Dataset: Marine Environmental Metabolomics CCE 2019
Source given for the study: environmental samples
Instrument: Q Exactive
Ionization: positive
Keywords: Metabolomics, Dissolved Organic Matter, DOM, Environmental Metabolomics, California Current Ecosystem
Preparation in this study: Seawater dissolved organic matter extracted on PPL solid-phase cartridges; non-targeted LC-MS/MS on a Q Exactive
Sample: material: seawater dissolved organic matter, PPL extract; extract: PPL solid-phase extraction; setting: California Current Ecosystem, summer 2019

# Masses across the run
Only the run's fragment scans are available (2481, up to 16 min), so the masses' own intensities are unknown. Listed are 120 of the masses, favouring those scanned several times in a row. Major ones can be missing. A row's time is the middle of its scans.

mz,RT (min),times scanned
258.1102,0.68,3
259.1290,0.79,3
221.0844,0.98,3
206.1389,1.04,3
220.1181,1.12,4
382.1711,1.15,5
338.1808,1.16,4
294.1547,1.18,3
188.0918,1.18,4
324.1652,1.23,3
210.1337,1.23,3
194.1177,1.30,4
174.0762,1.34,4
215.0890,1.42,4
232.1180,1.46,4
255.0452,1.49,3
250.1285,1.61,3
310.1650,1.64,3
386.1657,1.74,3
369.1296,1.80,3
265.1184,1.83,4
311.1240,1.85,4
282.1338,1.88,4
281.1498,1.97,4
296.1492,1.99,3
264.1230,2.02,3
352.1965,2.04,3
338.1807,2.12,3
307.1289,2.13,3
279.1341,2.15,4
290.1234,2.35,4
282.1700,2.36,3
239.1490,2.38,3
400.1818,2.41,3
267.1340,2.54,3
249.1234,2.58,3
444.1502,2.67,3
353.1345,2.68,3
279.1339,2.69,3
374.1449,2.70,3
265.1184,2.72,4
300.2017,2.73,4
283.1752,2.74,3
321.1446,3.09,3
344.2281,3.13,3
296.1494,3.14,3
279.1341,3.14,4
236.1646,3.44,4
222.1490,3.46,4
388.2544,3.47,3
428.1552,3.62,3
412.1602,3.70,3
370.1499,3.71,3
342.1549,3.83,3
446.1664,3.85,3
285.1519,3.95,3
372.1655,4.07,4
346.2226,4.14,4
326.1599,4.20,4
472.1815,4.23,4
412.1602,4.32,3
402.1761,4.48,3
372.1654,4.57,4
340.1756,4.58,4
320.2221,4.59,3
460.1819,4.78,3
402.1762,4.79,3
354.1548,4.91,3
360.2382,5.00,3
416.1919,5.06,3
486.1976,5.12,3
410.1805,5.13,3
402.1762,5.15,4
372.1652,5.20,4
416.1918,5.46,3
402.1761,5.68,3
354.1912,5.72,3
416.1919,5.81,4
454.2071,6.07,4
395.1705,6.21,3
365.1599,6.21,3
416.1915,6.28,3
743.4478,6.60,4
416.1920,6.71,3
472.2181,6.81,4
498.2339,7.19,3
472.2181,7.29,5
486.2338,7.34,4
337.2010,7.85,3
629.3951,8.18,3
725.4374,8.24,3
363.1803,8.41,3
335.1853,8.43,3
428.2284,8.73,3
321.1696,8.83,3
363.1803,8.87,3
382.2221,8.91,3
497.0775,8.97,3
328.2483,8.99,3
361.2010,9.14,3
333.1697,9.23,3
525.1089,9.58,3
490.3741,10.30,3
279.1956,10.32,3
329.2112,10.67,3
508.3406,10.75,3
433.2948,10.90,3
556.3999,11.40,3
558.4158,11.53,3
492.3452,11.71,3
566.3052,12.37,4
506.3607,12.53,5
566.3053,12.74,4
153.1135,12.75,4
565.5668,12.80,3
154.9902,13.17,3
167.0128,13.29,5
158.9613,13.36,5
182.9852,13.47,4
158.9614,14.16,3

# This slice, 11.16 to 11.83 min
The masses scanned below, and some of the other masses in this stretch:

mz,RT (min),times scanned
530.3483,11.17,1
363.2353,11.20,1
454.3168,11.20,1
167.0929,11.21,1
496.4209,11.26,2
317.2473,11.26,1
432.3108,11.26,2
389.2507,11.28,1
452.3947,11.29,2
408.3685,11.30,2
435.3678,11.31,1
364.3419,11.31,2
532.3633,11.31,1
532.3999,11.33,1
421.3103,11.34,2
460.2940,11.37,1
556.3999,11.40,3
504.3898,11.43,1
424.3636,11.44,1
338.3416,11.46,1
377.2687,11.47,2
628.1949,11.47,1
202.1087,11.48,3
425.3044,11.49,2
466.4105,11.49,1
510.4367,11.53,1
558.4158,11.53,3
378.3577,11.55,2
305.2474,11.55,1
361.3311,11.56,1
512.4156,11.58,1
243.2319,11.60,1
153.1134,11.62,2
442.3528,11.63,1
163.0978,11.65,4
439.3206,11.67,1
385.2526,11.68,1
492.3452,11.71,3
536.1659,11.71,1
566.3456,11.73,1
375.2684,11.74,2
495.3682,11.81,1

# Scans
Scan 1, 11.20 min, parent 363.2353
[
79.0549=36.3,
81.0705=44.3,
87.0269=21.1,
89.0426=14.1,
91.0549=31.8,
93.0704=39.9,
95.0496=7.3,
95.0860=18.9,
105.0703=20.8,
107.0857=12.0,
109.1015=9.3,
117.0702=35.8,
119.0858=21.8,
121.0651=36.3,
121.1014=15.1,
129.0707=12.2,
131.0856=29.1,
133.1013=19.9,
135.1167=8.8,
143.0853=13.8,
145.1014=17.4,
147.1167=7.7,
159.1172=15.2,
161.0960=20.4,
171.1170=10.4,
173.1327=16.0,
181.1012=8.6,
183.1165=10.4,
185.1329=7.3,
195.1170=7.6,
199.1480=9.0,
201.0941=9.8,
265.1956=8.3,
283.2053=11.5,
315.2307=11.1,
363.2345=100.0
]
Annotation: Formula candidates: C22H35O2S+, score 0.87. Assuming C22H35O2S+: assigned product ions: 265.1956 C20H25+, 201.0941 C10H17O2S+, 199.1480 C15H19+, 195.1170 C15H15+, 185.1329 C14H17+, 183.1165 C14H15+, 181.1012 C14H13+, 173.1327 C13H17+, 171.1170 C13H15+, 161.0960 C11H13O+, 159.1172 C12H15+, 147.1167 C11H15+, 145.1014 C11H13+, 143.0853 C11H11+, 135.1167 C10H15+, 133.1013 C10H13+, 131.0856 C10H11+, 129.0707 C10H9+, 121.1014 C9H13+, 121.0651 C8H9O+, 119.0858 C9H11+, 117.0702 C9H9+, 109.1015 C8H13+, 107.0857 C8H11+, 105.0703 C8H9+, 95.0860 C7H11+, 95.0496 C6H7O+, 93.0704 C7H9+, 91.0549 C7H7+, 89.0426 C4H9S+, 87.0269 C4H7S+, 81.0705 C6H9+, 79.0549 C6H7+. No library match.

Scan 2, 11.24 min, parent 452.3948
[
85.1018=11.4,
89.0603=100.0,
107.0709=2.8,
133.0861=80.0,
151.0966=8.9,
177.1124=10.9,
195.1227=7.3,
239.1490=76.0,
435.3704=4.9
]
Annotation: Likely CCCCCCCCCCCCCCOCCOCCOCCOCCOCCO or a close isomer (C24H50O6, [M+NH4]+). Class: Organooxygen compounds.
Peaks:
435.3704: C24H51O6+
239.1490: C10H23O6+
195.1227: C8H19O5+
151.0966: C6H15O4+
85.1018: C6H13+

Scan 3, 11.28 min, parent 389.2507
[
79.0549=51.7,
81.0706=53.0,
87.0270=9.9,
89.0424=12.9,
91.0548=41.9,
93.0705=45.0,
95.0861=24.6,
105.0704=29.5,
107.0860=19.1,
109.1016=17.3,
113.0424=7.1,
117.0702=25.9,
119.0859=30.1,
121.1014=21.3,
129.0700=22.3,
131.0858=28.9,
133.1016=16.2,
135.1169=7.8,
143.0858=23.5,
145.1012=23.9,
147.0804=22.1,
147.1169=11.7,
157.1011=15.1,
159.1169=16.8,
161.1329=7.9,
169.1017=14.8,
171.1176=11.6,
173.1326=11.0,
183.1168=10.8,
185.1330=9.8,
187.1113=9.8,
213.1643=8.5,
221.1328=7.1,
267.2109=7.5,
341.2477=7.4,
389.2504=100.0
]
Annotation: Losses from the precursor: CH4S to 341.2477. By mass alone: 173.1326 C13H17+, 171.1176 C13H15+, 169.1017 C13H13+, 161.1329 C12H17+, 159.1169 C12H15+, 157.1011 C12H13+, 147.1169 C11H15+, 145.1012 C11H13+, 143.0858 C11H11+, 135.1169 C10H15+, 133.1016 C10H13+, 131.0858 C10H11+, 129.0700 C10H9+, 121.1014 C9H13+, 119.0859 C9H11+, 117.0702 C9H9+, 109.1016 C8H13+, 107.0860 C8H11+, 105.0704 C8H9+, 95.0861 C7H11+, 93.0705 C7H9+, 91.0548 C7H7+, 81.0706 C6H9+, 79.0549 C6H7+. Commonly read as 91.0548 (benzyl or tropylium), though other structures fit. Formula candidates: C24H37O2S+, score 0.14; C18H38NaO7+, score 0.10. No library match.

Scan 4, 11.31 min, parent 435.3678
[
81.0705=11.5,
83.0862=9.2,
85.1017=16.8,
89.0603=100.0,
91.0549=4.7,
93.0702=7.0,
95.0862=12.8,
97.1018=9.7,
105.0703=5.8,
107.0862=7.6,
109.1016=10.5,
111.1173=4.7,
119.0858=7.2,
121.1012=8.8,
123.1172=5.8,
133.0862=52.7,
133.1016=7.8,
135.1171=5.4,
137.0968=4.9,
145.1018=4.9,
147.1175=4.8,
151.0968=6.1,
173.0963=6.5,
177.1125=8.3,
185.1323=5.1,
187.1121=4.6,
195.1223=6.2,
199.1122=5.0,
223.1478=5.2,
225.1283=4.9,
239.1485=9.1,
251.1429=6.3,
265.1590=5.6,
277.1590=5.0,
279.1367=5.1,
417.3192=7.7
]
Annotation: Appears at about the same time as scan 2, and together they fit one molecule, C24H50O6, as [M+NH4]+ there and [M+H]+ here. So this ion is probably C24H51O6+.
Peaks:
185.1323: C14H17+
151.0968: C6H15O4+
147.1175: C11H15+
145.1018: C11H13+
137.0968: C9H13O+
135.1171: C10H15+
133.1016: C10H13+
123.1172: C9H15+
121.1012: C9H13+
119.0858: C9H11+
111.1173: C8H15+
109.1016: C8H13+
107.0862: C8H11+
105.0703: C8H9+
97.1018: C7H13+
95.0862: C7H11+
93.0702: C7H9+
91.0549: C7H7+
85.1017: C6H13+
83.0862: C6H11+
81.0705: C6H9+
Chance of each structure for C24H50O6 [M+H]+:
CCCCCCCCCCCCCCOCCOCCOCCOCCOCCO, p=0.52
other, p=0.48

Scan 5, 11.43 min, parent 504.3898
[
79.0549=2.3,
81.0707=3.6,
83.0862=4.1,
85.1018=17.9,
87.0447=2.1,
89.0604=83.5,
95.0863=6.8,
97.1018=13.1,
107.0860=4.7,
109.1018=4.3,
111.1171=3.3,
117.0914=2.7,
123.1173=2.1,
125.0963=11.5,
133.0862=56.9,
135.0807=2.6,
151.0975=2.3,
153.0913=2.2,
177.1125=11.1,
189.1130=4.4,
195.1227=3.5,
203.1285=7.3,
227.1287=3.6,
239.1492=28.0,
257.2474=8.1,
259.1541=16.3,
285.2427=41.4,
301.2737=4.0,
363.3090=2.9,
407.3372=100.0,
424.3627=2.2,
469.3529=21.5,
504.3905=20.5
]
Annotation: Tentative composition C27H54NO7+. This spectrum alone may not be enough to confirm it.
Peaks:
504.3905: C27H54NO7+ (precursor)
469.3529: C27H49O6+
407.3372: C22H47O6+
301.2737: C18H37O3+
285.2427: C17H33O3+
259.1541: C13H23O5+
257.2474: C16H33O2+
239.1492: C10H23O6+
203.1285: C10H19O4+
189.1130: C9H17O4+
125.0963: C8H13O+
109.1018: C8H13+
107.0860: C8H11+
97.1018: C7H13+
95.0863: C7H11+
85.1018: C6H13+
83.0862: C6H11+

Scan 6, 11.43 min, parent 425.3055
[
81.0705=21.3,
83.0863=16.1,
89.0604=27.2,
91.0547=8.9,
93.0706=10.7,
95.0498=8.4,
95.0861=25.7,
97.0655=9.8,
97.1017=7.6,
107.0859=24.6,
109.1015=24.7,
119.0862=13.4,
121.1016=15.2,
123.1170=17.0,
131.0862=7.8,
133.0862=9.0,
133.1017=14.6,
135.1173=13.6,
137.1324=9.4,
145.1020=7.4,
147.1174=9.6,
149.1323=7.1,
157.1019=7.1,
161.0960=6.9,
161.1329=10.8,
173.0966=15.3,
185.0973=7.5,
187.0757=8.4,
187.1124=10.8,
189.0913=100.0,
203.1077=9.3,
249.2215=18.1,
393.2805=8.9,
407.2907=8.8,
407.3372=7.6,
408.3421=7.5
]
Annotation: Tentative composition C28H41O3+.
Peaks:
393.2805: C27H37O2+
249.2215: C17H29O+
203.1077: C13H15O2+
189.0913: C12H13O2+
187.1124: C13H15O+
187.0757: C12H11O2+
185.0973: C13H13O+
173.0966: C12H13O+
161.1329: C12H17+
161.0960: C11H13O+
157.1019: C12H13+
149.1323: C11H17+
147.1174: C11H15+
145.1020: C11H13+
137.1324: C10H17+
135.1173: C10H15+
133.1017: C10H13+
131.0862: C10H11+
123.1170: C9H15+
121.1016: C9H13+
119.0862: C9H11+
109.1015: C8H13+
107.0859: C8H11+
97.1017: C7H13+
97.0655: C6H9O+
95.0861: C7H11+
95.0498: C6H7O+
93.0706: C7H9+
91.0547: C7H7+
83.0863: C6H11+
81.0705: C6H9+

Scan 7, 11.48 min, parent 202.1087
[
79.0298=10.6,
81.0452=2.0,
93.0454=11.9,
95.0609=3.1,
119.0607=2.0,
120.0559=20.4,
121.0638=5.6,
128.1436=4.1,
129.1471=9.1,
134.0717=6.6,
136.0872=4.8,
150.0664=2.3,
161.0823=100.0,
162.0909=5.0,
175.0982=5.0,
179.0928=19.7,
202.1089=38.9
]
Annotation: The ion is C10H12N5+.
Peaks:
202.1089: C10H12N5+ (precursor)
175.0982: C9H11N4+
161.0823: C8H9N4+
136.0872: C7H10N3+
134.0717: C7H8N3+
120.0559: C6H6N3+
93.0454: C5H5N2+
79.0298: C4H3N2+

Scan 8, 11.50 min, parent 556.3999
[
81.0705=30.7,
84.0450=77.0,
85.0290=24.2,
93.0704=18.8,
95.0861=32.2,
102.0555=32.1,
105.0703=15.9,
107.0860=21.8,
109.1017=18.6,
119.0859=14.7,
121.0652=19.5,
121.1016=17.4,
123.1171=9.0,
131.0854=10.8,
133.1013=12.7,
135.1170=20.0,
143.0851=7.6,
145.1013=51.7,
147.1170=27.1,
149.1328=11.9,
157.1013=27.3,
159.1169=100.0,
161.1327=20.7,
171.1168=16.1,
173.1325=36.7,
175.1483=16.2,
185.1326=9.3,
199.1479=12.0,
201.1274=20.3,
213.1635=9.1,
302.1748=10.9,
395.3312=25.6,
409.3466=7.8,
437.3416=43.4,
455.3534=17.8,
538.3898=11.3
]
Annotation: The ion is C34H54NO5+.
Peaks:
538.3898: C34H52NO4+
455.3534: C30H47O3+
437.3416: C30H45O2+
409.3466: C29H45O+
395.3312: C28H43O+
213.1635: C16H21+
201.1274: C14H17O+
199.1479: C15H19+
185.1326: C14H17+
175.1483: C13H19+
173.1325: C13H17+
171.1168: C13H15+
161.1327: C12H17+
159.1169: C12H15+
157.1013: C12H13+
149.1328: C11H17+
147.1170: C11H15+
145.1013: C11H13+
143.0851: C11H11+
135.1170: C10H15+
133.1013: C10H13+
131.0854: C10H11+
123.1171: C9H15+
121.1016: C9H13+
121.0652: C8H9O+
119.0859: C9H11+
109.1017: C8H13+
107.0860: C8H11+
105.0703: C8H9+
102.0555: C4H8NO2+
95.0861: C7H11+
93.0704: C7H9+
85.0290: C4H5O2+
84.0450: C4H6NO+
81.0705: C6H9+

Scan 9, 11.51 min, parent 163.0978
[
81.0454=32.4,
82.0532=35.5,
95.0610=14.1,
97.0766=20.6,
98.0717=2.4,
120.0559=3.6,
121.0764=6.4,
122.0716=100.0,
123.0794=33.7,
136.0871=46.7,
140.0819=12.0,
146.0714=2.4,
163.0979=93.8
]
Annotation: The ion is C8H11N4+.
Peaks:
163.0979: C8H11N4+ (precursor)
136.0871: C7H10N3+
123.0794: C6H9N3+•
122.0716: C6H8N3+
121.0764: C7H9N2+
97.0766: C5H9N2+
95.0610: C5H7N2+
81.0454: C4H5N2+

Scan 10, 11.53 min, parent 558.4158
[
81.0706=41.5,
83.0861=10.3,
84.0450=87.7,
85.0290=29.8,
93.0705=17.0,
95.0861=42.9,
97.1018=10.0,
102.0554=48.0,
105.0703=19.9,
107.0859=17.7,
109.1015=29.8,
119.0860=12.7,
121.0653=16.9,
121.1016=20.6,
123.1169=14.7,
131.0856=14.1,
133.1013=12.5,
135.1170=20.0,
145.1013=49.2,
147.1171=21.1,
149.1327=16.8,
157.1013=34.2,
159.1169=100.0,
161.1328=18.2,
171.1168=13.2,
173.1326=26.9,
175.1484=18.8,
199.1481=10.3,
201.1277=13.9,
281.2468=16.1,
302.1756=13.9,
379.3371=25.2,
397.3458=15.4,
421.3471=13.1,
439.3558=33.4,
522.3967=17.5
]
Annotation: The ion is C34H56NO5+.
Peaks:
522.3967: C34H52NO3+
421.3471: C30H45O+
379.3371: C28H43+
302.1756: C18H24NO3+
201.1277: C14H17O+
199.1481: C15H19+
175.1484: C13H19+
173.1326: C13H17+
171.1168: C13H15+
161.1328: C12H17+
159.1169: C12H15+
157.1013: C12H13+
149.1327: C11H17+
147.1171: C11H15+
145.1013: C11H13+
135.1170: C10H15+
133.1013: C10H13+
131.0856: C10H11+
123.1169: C9H15+
121.1016: C9H13+
121.0653: C8H9O+
119.0860: C9H11+
109.1015: C8H13+
107.0859: C8H11+
105.0703: C8H9+
102.0554: C4H8NO2+
97.1018: C7H13+
95.0861: C7H11+
93.0705: C7H9+
85.0290: C4H5O2+
84.0450: C4H6NO+
83.0861: C6H11+
81.0706: C6H9+

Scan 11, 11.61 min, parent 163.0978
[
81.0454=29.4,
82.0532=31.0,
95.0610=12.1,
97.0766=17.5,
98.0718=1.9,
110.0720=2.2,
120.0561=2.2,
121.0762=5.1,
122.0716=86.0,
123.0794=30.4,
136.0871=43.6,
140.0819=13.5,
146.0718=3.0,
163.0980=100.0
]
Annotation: The ion is C8H11N4+.
Peaks:
163.0980: C8H11N4+ (precursor)
136.0871: C7H10N3+
123.0794: C6H9N3+•
122.0716: C6H8N3+
121.0762: C7H9N2+
97.0766: C5H9N2+
95.0610: C5H7N2+
81.0454: C4H5N2+

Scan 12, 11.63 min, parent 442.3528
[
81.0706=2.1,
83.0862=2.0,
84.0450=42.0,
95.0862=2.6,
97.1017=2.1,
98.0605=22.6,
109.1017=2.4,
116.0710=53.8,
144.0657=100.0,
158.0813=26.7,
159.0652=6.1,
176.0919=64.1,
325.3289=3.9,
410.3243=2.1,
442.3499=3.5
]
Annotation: Likely formula C25H47NO5 ([M+H]+, ion C25H48NO5+). Class: Carboxylic acids and derivatives.
Peaks:
442.3499: C25H48NO5+ (precursor)
176.0919: C7H14NO4+
159.0652: C7H11O4+
158.0813: C7H12NO3+
144.0657: C6H10NO3+
116.0710: C5H10NO2+
98.0605: C5H8NO+
84.0450: C4H6NO+
Chance of each structure for C25H47NO5 [M+H]+:
dimethyl (2S)-2-(octadecanoylamino)pentanedioate, CCCCCCCCCCCCCCCCCC(=O)NC(CCC(=O)OC)C(=O)OC, p=0.46
other, p=0.54

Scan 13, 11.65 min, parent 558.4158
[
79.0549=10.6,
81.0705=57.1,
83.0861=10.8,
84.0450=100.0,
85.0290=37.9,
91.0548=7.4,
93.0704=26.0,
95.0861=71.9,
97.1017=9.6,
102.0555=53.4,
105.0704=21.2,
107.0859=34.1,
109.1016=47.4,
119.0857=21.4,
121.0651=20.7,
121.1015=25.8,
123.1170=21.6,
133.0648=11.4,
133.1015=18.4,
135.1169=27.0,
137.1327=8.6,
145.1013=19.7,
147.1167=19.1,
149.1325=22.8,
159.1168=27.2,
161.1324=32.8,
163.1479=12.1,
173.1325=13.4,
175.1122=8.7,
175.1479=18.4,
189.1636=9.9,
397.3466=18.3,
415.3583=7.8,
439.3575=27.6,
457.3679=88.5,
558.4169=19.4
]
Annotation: The ion is C34H56NO5+.
Peaks:
558.4169: C34H56NO5+ (precursor)
457.3679: C30H49O3+
439.3575: C30H47O2+
415.3583: C28H47O2+
397.3466: C28H45O+
189.1636: C14H21+
175.1479: C13H19+
175.1122: C12H15O+
173.1325: C13H17+
163.1479: C12H19+
161.1324: C12H17+
159.1168: C12H15+
149.1325: C11H17+
147.1167: C11H15+
145.1013: C11H13+
137.1327: C10H17+
135.1169: C10H15+
133.1015: C10H13+
133.0648: C9H9O+
123.1170: C9H15+
121.1015: C9H13+
121.0651: C8H9O+
119.0857: C9H11+
109.1016: C8H13+
107.0859: C8H11+
105.0704: C8H9+
102.0555: C4H8NO2+
97.1017: C7H13+
95.0861: C7H11+
93.0704: C7H9+
91.0548: C7H7+
85.0290: C4H5O2+
84.0450: C4H6NO+
83.0861: C6H11+
81.0705: C6H9+
79.0549: C6H7+

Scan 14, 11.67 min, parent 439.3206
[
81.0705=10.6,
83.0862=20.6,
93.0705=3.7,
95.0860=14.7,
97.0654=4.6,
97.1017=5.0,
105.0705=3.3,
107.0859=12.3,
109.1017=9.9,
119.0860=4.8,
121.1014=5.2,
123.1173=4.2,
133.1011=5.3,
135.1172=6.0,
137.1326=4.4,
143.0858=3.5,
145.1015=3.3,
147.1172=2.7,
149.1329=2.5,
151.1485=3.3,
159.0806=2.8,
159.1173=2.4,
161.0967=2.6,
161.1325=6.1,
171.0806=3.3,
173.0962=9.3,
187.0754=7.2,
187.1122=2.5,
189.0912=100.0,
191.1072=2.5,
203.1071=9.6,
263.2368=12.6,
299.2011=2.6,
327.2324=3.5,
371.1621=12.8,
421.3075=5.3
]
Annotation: The ion is C29H43O3+.
Peaks:
263.2368: C18H31O+
203.1071: C13H15O2+
189.0912: C12H13O2+
187.0754: C12H11O2+
173.0962: C12H13O+
161.1325: C12H17+
137.1326: C10H17+
135.1172: C10H15+
133.1011: C10H13+
123.1173: C9H15+
121.1014: C9H13+
119.0860: C9H11+
109.1017: C8H13+
107.0859: C8H11+
97.1017: C7H13+
97.0654: C6H9O+
95.0860: C7H11+
83.0862: C6H11+
81.0705: C6H9+

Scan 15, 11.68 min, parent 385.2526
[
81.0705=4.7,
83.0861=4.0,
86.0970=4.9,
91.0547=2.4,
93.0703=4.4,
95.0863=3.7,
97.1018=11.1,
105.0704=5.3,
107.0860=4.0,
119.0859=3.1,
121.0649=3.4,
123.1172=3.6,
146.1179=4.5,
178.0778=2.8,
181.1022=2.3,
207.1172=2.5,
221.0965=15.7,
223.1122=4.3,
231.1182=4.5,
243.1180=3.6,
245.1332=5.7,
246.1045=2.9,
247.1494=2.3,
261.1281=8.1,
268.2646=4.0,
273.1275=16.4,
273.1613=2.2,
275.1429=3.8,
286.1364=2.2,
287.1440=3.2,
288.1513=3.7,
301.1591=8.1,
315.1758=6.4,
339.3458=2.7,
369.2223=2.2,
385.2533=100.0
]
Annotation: By mass alone: 146.1179 C7H16NO2+, 123.1172 C9H15+, 121.0649 C8H9O+, 119.0859 C9H11+, 107.0860 C8H11+, 105.0704 C8H9+, 97.1018 C7H13+, 95.0863 C7H11+, 93.0703 C7H9+, 91.0547 C7H7+, 86.0970 C5H12N+, 83.0861 C6H11+, 81.0705 C6H9+. Commonly read as 86.0970 (leucine or isoleucine immonium), though other structures fit. Formula candidates: C20H37N2O3S+, score 0.11. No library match.

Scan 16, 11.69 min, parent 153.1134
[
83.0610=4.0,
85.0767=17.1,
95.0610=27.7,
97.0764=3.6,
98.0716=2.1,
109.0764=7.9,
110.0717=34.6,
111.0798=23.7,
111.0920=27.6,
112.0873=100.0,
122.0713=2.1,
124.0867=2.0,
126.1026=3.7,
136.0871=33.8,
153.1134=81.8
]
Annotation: The ion is C7H13N4+.
Peaks:
153.1134: C7H13N4+ (precursor)
136.0871: C7H10N3+
112.0873: C5H10N3+
111.0920: C6H11N2+
110.0717: C5H8N3+
109.0764: C6H9N2+
95.0610: C5H7N2+
85.0767: C4H9N2+
83.0610: C4H7N2+

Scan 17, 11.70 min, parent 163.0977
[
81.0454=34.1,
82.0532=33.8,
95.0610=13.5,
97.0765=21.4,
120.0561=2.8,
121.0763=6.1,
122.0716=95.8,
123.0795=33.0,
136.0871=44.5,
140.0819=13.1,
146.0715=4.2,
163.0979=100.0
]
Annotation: The ion is C8H11N4+.
Peaks:
163.0979: C8H11N4+ (precursor)
146.0715: C8H8N3+
136.0871: C7H10N3+
123.0795: C6H9N3+•
122.0716: C6H8N3+
121.0763: C7H9N2+
97.0765: C5H9N2+
95.0610: C5H7N2+
81.0454: C4H5N2+

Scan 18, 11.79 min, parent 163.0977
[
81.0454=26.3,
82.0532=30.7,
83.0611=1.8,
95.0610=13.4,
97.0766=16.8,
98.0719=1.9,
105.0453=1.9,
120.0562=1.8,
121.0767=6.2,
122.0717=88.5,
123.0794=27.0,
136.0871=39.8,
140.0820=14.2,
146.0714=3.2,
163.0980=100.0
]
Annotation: The ion is C8H11N4+.
Peaks:
163.0980: C8H11N4+ (precursor)
136.0871: C7H10N3+
123.0794: C6H9N3+•
122.0717: C6H8N3+
121.0767: C7H9N2+
97.0766: C5H9N2+
95.0610: C5H7N2+
81.0454: C4H5N2+

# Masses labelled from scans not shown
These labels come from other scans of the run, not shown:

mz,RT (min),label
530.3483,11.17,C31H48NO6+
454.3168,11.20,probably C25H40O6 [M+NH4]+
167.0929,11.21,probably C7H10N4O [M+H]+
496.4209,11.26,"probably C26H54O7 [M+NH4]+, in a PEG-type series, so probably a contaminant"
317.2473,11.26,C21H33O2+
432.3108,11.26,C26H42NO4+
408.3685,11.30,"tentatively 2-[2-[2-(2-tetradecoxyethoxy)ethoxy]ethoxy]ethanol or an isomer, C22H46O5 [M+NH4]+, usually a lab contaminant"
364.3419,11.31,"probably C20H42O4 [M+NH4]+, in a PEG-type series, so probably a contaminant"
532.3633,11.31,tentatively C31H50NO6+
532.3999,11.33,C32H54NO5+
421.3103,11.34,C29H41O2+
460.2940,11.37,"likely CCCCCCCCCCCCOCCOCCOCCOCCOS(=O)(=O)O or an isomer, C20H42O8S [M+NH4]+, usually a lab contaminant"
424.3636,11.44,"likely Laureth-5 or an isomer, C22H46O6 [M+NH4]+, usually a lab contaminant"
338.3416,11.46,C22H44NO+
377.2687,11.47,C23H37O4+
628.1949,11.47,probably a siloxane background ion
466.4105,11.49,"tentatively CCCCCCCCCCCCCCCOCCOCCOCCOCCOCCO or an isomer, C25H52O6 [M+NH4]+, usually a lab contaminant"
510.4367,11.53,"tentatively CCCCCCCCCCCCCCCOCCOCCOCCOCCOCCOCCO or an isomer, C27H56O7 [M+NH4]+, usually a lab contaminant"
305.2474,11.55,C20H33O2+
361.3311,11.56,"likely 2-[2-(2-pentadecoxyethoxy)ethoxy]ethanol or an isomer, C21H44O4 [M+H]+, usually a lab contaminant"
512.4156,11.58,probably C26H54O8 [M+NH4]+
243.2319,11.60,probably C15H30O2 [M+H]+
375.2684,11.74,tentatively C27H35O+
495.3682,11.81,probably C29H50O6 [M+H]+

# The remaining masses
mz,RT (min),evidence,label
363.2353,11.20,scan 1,unknown
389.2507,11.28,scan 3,unknown
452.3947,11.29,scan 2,"likely CCCCCCCCCCCCCCOCCOCCOCCOCCOCCO or an isomer, C24H50O6 [M+NH4]+, usually a lab contaminant"
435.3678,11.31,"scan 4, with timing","probably [M+H]+ of the molecule that gives 452.3947 (likely CCCCCCCCCCCCCCOCCOCCOCCOCCOCCO or an isomer), usually a lab contaminant"
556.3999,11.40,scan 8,C34H54NO5+
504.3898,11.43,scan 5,tentatively C27H54NO7+
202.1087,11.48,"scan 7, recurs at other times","C10H12N5+ (perhaps background, or a peak's tail)"
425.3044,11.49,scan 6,tentatively C28H41O3+
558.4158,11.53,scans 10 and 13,C34H56NO5+
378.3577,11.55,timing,"probably [M+NH4]+ of the molecule that gives 361.3311 (likely 2-[2-(2-pentadecoxyethoxy)ethoxy]ethanol or an isomer), usually a lab contaminant"
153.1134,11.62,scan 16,C7H13N4+
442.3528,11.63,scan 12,probably C25H47NO5 [M+H]+
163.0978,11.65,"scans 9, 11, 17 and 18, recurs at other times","C8H11N4+ (perhaps background, or a peak's tail)"
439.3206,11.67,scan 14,C29H43O3+
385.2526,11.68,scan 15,unknown
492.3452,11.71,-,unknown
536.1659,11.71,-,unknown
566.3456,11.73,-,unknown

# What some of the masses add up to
- At 11.29 min, 2 masses probably come from one molecule, likely CCCCCCCCCCCCCCOCCOCCOCCOCCOCCO or an isomer (C24H50O6), usually a lab contaminant: 452.3947 [M+NH4]+ and 435.3678 [M+H]+.
- At 11.56 min, 2 masses probably come from one molecule, likely 2-[2-(2-pentadecoxyethoxy)ethoxy]ethanol or an isomer (C21H44O4), usually a lab contaminant: 361.3311 [M+H]+ and 378.3577 [M+NH4]+.